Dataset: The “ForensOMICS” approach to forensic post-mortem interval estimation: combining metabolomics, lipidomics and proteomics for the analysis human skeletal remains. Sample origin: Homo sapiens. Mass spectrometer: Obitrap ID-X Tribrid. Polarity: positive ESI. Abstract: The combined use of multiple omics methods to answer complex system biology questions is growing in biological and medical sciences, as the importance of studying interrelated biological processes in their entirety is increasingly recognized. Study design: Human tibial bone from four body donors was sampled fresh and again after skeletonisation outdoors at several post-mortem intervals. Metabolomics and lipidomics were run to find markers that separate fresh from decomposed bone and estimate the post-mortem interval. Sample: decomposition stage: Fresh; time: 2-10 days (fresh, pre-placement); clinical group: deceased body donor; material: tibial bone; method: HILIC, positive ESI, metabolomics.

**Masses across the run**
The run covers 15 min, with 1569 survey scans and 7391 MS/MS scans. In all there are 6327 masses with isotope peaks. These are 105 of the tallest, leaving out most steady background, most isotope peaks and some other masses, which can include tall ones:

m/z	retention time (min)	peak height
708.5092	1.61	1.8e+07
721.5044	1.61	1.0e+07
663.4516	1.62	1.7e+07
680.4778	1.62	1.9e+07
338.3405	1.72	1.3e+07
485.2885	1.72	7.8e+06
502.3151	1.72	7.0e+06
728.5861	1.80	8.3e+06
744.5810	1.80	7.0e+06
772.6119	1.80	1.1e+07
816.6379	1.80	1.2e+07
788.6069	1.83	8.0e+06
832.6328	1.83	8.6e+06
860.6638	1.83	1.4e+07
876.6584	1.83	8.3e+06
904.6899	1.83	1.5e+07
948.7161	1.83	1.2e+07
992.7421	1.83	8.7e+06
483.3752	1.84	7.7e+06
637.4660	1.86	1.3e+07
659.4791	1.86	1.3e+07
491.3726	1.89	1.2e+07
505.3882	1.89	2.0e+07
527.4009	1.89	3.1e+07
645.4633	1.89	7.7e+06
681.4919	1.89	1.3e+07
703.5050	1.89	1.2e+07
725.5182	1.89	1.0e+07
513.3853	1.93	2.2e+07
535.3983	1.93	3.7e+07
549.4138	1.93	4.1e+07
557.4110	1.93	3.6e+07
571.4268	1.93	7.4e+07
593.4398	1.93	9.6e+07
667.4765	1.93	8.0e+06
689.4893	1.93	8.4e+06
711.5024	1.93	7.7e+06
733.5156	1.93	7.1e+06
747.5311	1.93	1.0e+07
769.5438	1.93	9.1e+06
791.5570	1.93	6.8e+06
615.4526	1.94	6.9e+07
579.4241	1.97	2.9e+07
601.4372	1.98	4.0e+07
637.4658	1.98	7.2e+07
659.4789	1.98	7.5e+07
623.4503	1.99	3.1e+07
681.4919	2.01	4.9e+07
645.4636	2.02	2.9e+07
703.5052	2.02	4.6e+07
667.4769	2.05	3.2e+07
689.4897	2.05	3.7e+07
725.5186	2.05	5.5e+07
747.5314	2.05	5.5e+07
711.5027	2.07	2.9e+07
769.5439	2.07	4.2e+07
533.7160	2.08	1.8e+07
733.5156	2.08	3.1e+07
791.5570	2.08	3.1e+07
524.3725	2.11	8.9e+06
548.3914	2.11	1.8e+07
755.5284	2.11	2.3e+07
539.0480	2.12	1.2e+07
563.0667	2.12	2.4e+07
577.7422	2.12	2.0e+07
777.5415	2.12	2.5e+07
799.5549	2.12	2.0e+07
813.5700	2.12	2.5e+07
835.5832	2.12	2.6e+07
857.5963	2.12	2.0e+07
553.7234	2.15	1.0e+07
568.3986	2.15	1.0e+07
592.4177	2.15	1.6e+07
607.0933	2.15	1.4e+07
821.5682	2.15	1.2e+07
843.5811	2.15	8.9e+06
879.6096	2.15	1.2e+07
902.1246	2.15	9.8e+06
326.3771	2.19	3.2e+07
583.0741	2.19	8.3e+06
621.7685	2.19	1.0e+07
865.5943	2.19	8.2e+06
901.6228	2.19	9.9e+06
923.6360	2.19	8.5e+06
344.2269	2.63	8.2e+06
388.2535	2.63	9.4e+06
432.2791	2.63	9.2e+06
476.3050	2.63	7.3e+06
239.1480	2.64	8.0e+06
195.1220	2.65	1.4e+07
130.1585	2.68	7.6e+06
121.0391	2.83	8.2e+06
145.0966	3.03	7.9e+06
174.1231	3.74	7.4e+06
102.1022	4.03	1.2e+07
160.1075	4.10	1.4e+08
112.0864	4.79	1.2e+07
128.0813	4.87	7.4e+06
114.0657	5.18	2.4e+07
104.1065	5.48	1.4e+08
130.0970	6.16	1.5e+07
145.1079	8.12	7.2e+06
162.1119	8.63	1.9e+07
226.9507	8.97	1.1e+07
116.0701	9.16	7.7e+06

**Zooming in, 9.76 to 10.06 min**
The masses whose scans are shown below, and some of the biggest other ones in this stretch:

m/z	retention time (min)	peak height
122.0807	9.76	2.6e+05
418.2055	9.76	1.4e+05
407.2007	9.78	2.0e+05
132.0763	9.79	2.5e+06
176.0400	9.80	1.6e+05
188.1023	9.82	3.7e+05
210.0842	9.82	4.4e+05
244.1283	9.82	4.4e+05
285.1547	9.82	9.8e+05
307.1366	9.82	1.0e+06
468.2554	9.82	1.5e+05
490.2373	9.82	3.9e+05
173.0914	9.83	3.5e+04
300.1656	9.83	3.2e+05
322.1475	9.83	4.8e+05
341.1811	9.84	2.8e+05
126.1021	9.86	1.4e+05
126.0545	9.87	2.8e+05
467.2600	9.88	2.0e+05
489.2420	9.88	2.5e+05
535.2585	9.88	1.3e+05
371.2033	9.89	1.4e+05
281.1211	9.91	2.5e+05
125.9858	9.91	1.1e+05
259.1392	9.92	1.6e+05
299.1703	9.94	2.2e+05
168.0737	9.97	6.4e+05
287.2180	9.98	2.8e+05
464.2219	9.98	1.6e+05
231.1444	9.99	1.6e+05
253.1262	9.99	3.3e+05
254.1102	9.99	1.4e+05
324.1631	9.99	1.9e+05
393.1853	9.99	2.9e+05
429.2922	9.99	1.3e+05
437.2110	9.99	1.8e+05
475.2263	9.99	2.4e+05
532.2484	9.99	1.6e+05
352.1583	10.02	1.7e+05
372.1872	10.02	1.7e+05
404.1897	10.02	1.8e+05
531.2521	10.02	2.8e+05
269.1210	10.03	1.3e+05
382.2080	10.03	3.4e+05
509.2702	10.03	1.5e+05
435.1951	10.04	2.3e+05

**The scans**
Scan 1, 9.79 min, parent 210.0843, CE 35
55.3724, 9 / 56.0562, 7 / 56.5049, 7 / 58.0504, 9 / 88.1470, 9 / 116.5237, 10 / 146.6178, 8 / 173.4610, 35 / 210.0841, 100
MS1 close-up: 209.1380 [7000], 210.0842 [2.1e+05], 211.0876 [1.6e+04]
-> Composition C7H13N3NaO3+; not identified further. Another ion of the same compound would help confirm this.

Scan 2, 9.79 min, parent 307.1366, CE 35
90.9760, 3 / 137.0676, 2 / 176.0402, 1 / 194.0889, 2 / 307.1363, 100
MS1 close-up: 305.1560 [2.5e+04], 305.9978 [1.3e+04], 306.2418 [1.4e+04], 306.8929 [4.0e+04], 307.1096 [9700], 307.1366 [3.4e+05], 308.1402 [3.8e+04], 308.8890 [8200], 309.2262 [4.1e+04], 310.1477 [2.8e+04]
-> Tentative composition C12H20N4NaO4+. A better scan would help confirm this.

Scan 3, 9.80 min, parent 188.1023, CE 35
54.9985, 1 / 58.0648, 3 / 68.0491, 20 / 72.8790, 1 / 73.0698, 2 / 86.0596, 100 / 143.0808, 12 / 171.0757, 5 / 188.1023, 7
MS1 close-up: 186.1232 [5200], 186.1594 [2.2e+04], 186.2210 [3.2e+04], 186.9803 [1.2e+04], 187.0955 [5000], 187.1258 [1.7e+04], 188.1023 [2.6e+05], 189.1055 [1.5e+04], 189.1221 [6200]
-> Tentatively N-(2-amino-2-oxoethyl)-4-hydroxypyrrolidine-2-carboxamide, NC(=O)CNC(=O)C1CC(O)CN1 or a related isomer (C7H13N3O3, [M+H]+). (p = 0.67). Likely class: Carboxylic acids and derivatives.
Peaks: m/z 68.0491 C4H6N+; m/z 86.0596 C4H8NO+; m/z 143.0808 C6H11N2O2+ loss of CH3NO; m/z 171.0757 C7H11N2O3+ loss of NH3; m/z 188.1023 C7H14N3O3+ (precursor)

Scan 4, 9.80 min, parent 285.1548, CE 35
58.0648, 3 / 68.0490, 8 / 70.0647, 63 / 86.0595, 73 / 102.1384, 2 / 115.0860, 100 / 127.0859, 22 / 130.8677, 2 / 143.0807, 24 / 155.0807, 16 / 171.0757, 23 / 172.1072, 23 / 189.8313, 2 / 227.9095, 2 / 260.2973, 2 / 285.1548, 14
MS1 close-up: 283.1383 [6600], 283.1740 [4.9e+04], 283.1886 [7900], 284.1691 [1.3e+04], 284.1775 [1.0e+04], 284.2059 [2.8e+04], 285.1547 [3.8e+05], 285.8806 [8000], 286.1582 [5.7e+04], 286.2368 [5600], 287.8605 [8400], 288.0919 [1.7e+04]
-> C12H21N4O4+; most likely C12H20N4O4 as [M+H]+. No structure assigned. (p = 1.00). Likely class: Carboxylic acids and derivatives.
Peaks: m/z 68.0490 C4H6N+; m/z 70.0647 C4H8N+; m/z 86.0595 C4H8NO+; m/z 115.0860 C5H11N2O+; m/z 127.0859 C6H11N2O+; m/z 143.0807 C6H11N2O2+; m/z 155.0807 C7H11N2O2+; m/z 171.0757 C7H11N2O3+; m/z 172.1072 C7H14N3O2+; m/z 285.1548 C12H21N4O4+ (precursor)
Chance of each structure for C12H20N4O4 [M+H]+: NC(=O)C1CCCN1C(=O)CNC(=O)C1CC(O)CN1 (in silico) (0.21); something else (0.79)

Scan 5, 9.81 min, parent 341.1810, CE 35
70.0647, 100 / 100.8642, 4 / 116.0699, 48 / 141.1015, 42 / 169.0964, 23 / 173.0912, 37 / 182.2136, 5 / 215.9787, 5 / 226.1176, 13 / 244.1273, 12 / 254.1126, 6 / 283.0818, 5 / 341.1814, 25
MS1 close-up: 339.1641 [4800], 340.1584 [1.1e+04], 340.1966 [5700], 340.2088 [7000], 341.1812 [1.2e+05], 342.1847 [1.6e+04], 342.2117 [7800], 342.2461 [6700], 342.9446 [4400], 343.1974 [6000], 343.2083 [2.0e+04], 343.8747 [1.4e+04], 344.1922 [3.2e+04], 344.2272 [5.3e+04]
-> C15H25N4O5+; most likely C15H24N4O5 as [M+H]+. No structure assigned. (p = 1.00). Likely class: Polypeptides.
Peaks: m/z 70.0647 C4H8N+; m/z 116.0699 C5H10NO2+; m/z 141.1015 C7H13N2O+; m/z 169.0964 C8H13N2O2+; m/z 173.0912 C7H13N2O3+; m/z 226.1176 C10H16N3O3+; m/z 244.1273 C10H18N3O4+ loss of C5H7NO; m/z 254.1126 C11H16N3O4+ loss of C4H9NO; m/z 341.1814 C15H25N4O5+ (precursor)
Chance of each structure for C15H24N4O5 [M+H]+: CC(NC(=O)C1CCCN1)C(=O)NCC(=O)N1CCCC1C(=O)O (in silico) (0.23); something else (0.77)

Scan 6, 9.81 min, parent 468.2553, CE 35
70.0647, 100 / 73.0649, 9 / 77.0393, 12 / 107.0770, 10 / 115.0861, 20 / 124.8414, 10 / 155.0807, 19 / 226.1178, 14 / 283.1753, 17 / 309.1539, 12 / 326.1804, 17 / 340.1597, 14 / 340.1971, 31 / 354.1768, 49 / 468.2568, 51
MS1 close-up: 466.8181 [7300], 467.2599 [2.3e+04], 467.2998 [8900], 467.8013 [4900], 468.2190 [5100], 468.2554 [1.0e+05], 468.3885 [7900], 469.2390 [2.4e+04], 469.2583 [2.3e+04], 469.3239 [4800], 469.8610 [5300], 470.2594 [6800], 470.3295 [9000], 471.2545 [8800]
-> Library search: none. No formula scored well.

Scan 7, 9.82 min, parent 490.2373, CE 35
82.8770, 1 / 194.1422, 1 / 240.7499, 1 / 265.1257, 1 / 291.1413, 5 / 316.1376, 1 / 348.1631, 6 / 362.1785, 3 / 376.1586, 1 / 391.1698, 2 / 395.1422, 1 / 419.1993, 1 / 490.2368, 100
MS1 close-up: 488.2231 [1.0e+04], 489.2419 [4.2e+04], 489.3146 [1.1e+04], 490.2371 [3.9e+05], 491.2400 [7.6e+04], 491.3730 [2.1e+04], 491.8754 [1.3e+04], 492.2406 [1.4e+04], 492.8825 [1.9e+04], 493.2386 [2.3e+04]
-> Tentative composition C20H33N7NaO6+. Another ion of the same compound would help confirm this. (p = 0.56).
Peaks: m/z 265.1257 C10H18N4NaO3+; m/z 291.1413 C12H20N4NaO3+; m/z 316.1376 C15H21N2NaO4+•; m/z 348.1631 C14H23N5NaO4+; m/z 362.1785 C15H25N5NaO4+; m/z 391.1698 C17H23N6O5+; m/z 419.1993 C17H28N6NaO5+ loss of C3H5NO; m/z 490.2368 C20H33N7NaO6+ (precursor)

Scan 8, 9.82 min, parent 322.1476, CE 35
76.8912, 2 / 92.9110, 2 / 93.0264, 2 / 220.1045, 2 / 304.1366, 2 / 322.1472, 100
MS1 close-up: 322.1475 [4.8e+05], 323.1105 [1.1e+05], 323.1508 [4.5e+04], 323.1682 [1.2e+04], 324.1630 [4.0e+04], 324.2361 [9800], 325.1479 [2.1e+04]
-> Tentative composition C12H21N5NaO4+. A better scan would help confirm this.

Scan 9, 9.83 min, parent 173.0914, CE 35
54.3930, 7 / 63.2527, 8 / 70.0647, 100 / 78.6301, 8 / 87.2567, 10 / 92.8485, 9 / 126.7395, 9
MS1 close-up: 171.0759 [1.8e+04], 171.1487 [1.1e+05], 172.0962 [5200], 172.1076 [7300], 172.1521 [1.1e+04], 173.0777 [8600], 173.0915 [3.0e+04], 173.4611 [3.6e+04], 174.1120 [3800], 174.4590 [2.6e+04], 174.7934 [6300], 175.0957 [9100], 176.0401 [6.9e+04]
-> C7H13N2O3+; most likely C7H12N2O3 as [M+H]+. No structure assigned. (p = 0.73) Likely class: Carboxylic acids and derivatives. A better scan would help confirm this. The spectrum may be mixed.
Peaks: m/z 70.0647 C4H8N+
Chance of each structure for C7H12N2O3 [M+H]+: Glycyl-L-proline, NCC(=O)N1CCCC1C(=O)O (0.32); H-pro-gly-oh, O=C(O)CNC(=O)C1CCCN1 (0.04); something else (0.64)

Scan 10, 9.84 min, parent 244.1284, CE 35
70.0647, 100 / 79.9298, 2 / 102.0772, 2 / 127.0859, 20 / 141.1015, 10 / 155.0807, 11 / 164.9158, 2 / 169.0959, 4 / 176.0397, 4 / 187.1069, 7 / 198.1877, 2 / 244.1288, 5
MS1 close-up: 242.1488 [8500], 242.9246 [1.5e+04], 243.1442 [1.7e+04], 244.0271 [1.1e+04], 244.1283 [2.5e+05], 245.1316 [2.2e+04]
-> C10H18N3O4+; most likely C10H17N3O4 as [M+H]+. No structure assigned. (p = 0.99).
Peaks: m/z 70.0647 C4H8N+; m/z 127.0859 C6H11N2O+; m/z 141.1015 C7H13N2O+; m/z 155.0807 C7H11N2O2+ loss of C3H7NO2; m/z 187.1069 C8H15N2O3+ loss of C2H3NO; m/z 244.1288 C10H18N3O4+ (precursor)
Chance of each structure for C10H17N3O4 [M+H]+: Gly-Pro-Ala, CC(NC(=O)C1CCCN1C(=O)CN)C(=O)O (0.21); Pro-Ala-Gly, CC(NC(=O)C1CCCN1)C(=O)NCC(=O)O (0.05); something else (0.74)

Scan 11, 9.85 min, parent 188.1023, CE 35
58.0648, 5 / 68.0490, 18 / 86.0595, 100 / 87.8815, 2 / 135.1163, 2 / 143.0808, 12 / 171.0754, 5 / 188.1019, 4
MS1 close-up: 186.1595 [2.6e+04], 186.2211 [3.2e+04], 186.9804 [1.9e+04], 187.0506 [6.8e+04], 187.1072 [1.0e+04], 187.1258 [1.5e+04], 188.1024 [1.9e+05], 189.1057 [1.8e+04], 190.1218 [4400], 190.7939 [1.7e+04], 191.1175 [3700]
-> Composition C7H14N3O3+; not identified further. (p = 1.00). Likely class: Carboxylic acids and derivatives.
Peaks: m/z 58.0648 C3H8N+; m/z 68.0490 C4H6N+; m/z 86.0595 C4H8NO+; m/z 143.0808 C6H11N2O2+ loss of CH3NO; m/z 171.0754 C7H11N2O3+ loss of NH3; m/z 188.1019 C7H14N3O3+ (precursor)

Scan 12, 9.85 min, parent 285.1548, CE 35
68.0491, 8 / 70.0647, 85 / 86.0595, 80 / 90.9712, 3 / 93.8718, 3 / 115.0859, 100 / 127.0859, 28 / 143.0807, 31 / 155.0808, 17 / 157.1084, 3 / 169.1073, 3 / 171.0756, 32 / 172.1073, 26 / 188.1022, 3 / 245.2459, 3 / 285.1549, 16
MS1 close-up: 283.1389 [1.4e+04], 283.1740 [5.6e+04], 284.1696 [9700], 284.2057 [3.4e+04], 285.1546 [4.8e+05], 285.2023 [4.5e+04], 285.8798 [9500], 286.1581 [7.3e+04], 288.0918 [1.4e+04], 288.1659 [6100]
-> C12H21N4O4+; most likely C12H20N4O4 as [M+H]+. No structure assigned. (p = 1.00). Likely class: Carboxylic acids and derivatives.
Peaks: m/z 68.0491 C4H6N+; m/z 70.0647 C4H8N+; m/z 86.0595 C4H8NO+; m/z 115.0859 C5H11N2O+; m/z 127.0859 C6H11N2O+; m/z 143.0807 C6H11N2O2+; m/z 155.0808 C7H11N2O2+; m/z 171.0756 C7H11N2O3+; m/z 172.1073 C7H14N3O2+; m/z 285.1549 C12H21N4O4+ (precursor)
Chance of each structure for C12H20N4O4 [M+H]+: NC(=O)C1CCCN1C(=O)CNC(=O)C1CC(O)CN1 (in silico) (0.21); something else (0.79)

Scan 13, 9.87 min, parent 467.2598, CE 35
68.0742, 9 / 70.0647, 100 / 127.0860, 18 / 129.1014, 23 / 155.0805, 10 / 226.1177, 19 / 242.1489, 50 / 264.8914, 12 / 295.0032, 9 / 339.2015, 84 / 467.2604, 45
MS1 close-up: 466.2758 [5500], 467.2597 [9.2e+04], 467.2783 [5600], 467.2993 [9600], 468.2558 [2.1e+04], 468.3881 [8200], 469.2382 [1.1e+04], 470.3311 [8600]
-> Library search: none. No formula scored well.

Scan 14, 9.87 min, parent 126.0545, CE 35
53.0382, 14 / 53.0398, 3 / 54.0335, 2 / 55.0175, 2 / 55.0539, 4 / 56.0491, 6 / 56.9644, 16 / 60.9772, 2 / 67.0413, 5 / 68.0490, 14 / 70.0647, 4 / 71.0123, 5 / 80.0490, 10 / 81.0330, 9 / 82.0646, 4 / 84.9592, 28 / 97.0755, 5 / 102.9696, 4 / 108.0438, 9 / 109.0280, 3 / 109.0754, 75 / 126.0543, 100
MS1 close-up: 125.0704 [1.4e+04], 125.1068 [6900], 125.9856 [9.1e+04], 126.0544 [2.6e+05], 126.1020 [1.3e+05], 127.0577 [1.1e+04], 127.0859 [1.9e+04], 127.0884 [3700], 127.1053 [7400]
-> C6H8NO2+; most likely C6H7NO2 as [M+H]+. No structure assigned.

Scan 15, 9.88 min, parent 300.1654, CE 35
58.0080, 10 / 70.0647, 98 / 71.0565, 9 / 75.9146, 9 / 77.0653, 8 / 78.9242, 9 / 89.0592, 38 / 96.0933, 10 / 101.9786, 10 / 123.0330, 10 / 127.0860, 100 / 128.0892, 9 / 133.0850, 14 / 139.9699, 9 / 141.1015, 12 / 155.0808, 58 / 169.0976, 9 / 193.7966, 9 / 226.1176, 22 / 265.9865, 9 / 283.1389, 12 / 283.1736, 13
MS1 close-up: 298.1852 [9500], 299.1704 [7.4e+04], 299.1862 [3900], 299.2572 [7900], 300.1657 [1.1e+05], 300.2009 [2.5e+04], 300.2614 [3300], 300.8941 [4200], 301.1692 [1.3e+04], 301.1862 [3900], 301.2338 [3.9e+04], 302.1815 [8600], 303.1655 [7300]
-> C12H22N5O4+; most likely C12H21N5O4 as [M+H]+. No structure assigned. (p = 0.96). Likely class: Polypeptides.
Peaks: m/z 70.0647 C4H8N+; m/z 89.0592 C4H9O2+; m/z 127.0860 C6H11N2O+; m/z 133.0850 C6H13O3+; m/z 141.1015 C7H13N2O+; m/z 155.0808 C7H11N2O2+; m/z 226.1176 C10H16N3O3+ loss of C2H6N2O; m/z 283.1389 C12H19N4O4+ loss of NH3
Chance of each structure for C12H21N5O4 [M+H]+: CC(NC(=O)C1CCCN1C(=O)CN)C(=O)NCC(N)=O (in silico) (0.21); something else (0.79)

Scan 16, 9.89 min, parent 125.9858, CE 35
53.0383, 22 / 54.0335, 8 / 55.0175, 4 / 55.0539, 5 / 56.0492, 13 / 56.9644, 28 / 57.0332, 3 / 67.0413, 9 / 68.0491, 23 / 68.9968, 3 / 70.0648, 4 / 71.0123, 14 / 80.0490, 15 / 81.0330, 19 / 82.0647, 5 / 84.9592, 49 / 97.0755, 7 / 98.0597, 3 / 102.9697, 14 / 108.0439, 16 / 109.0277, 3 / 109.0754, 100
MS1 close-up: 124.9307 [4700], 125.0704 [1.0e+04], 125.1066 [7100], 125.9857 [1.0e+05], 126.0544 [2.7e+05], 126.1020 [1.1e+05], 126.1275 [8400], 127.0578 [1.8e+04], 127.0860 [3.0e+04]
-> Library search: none. No formula scored well. The spectrum may be mixed.

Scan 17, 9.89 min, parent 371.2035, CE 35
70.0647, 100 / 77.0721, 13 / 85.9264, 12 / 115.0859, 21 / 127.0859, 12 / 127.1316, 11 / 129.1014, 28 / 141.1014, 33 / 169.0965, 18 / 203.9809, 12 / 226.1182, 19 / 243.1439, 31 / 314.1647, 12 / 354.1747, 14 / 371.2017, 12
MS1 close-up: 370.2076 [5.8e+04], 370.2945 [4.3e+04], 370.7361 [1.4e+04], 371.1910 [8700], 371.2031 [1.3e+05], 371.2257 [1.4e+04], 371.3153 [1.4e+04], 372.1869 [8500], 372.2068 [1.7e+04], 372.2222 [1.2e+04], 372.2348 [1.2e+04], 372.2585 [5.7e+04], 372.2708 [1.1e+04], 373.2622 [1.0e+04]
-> Tentative composition C15H27N6O5+. (p = 0.63).
Peaks: m/z 70.0647 C4H8N+; m/z 115.0859 C5H11N2O+; m/z 127.0859 C6H11N2O+; m/z 129.1014 C6H13N2O+; m/z 141.1014 C7H13N2O+; m/z 169.0965 C8H13N2O2+; m/z 226.1182 C10H16N3O3+; m/z 243.1439 C10H19N4O3+; m/z 354.1747 C15H24N5O5+ loss of NH3; m/z 371.2017 C15H27N6O5+ (precursor)

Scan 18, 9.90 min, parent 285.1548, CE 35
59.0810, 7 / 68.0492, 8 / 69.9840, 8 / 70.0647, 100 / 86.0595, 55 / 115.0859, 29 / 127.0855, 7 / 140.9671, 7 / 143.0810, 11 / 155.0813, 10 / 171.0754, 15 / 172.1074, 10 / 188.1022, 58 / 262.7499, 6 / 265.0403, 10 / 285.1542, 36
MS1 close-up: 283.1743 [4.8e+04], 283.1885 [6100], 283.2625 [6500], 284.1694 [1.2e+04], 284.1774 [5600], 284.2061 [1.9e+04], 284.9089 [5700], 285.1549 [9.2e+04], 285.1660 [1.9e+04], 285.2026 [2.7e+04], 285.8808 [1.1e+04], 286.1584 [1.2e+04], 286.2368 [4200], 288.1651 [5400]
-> C12H21N4O4+; most likely C12H20N4O4 as [M+H]+. No structure assigned. (p = 0.96).
Peaks: m/z 68.0492 C4H6N+; m/z 70.0647 C4H8N+; m/z 86.0595 C4H8NO+; m/z 115.0859 C5H11N2O+; m/z 127.0855 C6H11N2O+; m/z 143.0810 C6H11N2O2+; m/z 155.0813 C7H11N2O2+; m/z 171.0754 C7H11N2O3+; m/z 172.1074 C7H14N3O2+; m/z 188.1022 C7H14N3O3+ loss of C5H7NO; m/z 285.1542 C12H21N4O4+ (precursor)
Chance of each structure for C12H20N4O4 [M+H]+: NC(=O)C1CCCN1C(=O)CNC(=O)C1CC(O)CN1 (in silico) (0.21); something else (0.79)

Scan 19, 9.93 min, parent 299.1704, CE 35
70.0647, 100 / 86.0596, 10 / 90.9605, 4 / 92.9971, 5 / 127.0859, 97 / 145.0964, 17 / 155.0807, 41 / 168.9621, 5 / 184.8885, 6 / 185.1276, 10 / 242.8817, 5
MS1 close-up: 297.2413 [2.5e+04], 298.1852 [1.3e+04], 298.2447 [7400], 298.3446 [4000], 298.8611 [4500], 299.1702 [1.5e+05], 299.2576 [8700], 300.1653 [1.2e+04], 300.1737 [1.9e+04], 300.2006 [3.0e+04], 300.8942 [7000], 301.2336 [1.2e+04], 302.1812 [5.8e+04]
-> C13H23N4O4+; most likely C13H22N4O4 as [M+H]+. No structure assigned. (p = 0.97).
Peaks: m/z 70.0647 C4H8N+; m/z 86.0596 C4H8NO+; m/z 127.0859 C6H11N2O+; m/z 145.0964 C6H13N2O2+; m/z 155.0807 C7H11N2O2+; m/z 185.1276 C9H17N2O2+

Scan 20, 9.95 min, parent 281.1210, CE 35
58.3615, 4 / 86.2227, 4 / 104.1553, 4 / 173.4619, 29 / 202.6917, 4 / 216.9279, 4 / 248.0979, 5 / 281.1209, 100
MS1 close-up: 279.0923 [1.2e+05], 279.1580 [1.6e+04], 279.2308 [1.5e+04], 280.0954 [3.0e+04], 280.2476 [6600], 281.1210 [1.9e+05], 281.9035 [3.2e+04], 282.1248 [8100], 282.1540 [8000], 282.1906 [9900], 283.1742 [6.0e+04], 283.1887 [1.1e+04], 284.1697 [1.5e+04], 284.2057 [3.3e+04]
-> Composition C10H18N4NaO4+; not identified further. Another ion of the same compound would help confirm this.

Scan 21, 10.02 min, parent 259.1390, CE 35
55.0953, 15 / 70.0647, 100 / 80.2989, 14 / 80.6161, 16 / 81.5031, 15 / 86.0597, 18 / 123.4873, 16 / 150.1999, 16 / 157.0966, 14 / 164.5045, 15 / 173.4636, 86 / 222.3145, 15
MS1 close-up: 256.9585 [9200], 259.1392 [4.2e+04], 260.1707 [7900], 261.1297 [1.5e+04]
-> C10H19N4O4+; most likely C10H18N4O4 as [M+H]+. No structure assigned. Some main peaks are unassigned, so the spectrum may be mixed.

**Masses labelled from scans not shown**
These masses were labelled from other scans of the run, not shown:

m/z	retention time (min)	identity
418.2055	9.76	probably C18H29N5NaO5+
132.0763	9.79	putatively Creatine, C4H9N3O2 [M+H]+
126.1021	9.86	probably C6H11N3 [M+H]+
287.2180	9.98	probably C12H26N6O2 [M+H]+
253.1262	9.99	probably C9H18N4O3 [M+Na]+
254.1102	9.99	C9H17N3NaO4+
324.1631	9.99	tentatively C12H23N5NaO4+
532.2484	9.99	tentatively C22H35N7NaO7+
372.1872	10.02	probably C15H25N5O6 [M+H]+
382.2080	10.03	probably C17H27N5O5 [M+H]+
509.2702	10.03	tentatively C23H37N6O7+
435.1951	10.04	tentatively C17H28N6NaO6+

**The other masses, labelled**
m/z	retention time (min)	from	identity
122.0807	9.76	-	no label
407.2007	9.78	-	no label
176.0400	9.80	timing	probably [M+2Na-H]+ of the molecule that gives 132.0763 (putatively Creatine)
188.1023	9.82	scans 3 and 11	tentatively N-(2-amino-2-oxoethyl)-4-hydroxypyrrolidine-2-carboxamide or an isomer, C7H13N3O3 [M+H]+
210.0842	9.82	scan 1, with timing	probably [M+Na]+ of the molecule that gives 188.1023 (C7H13N3O3)
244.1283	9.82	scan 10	probably C10H17N3O4 [M+H]+
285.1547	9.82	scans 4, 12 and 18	probably C12H20N4O4 [M+H]+
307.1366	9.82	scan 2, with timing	probably [M+Na]+ of the molecule that gives 285.1547 (C12H20N4O4)
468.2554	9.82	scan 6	no label
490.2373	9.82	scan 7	tentatively C20H33N7NaO6+
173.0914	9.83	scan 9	probably C7H12N2O3 [M+H]+ (the spectrum may be mixed)
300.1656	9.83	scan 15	probably C12H21N5O4 [M+H]+
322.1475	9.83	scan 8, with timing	probably [M+Na]+ of the molecule that gives 300.1656 (C12H21N5O4)
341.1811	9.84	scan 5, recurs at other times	probably C15H24N4O5 [M+H]+ (perhaps background, or a peak's tail)
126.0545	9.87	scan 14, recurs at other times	probably C6H7NO2 [M+H]+ (perhaps background, or a peak's tail)
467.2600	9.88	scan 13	no label
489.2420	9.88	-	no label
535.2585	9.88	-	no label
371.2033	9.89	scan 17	tentatively C15H27N6O5+
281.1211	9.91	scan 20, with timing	probably [M+Na]+ of the molecule that gives 259.1392 (C10H18N4O4)
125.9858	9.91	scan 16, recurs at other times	no label (perhaps background, or a peak's tail)
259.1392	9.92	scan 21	probably C10H18N4O4 [M+H]+ (the spectrum may be mixed)
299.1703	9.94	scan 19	probably C13H22N4O4 [M+H]+
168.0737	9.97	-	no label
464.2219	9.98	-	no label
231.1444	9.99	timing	probably [M+H]+ of the molecule that gives 253.1262 (C9H18N4O3)
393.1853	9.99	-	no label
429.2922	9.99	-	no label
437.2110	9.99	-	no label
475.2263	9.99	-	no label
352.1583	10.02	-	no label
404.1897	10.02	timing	probably [M+Na]+ of the molecule that gives 382.2080 (C17H27N5O5)
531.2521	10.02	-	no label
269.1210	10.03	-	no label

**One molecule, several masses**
- At 9.79 min, 2 masses probably come from one molecule, putatively Creatine (C4H9N3O2): 132.0763 [M+H]+ and 176.0400 [M+2Na-H]+.
- At 9.82 min, 2 masses probably come from one molecule, tentatively N-(2-amino-2-oxoethyl)-4-hydroxypyrrolidine-2-carboxamide or an isomer (C7H13N3O3): 188.1023 [M+H]+ and 210.0842 [M+Na]+.
- At 9.82 min, 2 masses probably come from one molecule, C12H20N4O4: 285.1547 [M+H]+ and 307.1366 [M+Na]+.
- At 9.83 min, 2 masses probably come from one molecule, C12H21N5O4: 300.1656 [M+H]+ and 322.1475 [M+Na]+.
- At 9.92 min, 2 masses probably come from one molecule, C10H18N4O4: 259.1392 [M+H]+ and 281.1211 [M+Na]+.
- At 9.99 min, 2 masses probably come from one molecule, C9H18N4O3: 253.1262 [M+Na]+ and 231.1444 [M+H]+.
- At 10.03 min, 2 masses probably come from one molecule, C17H27N5O5: 382.2080 [M+H]+ and 404.1897 [M+Na]+.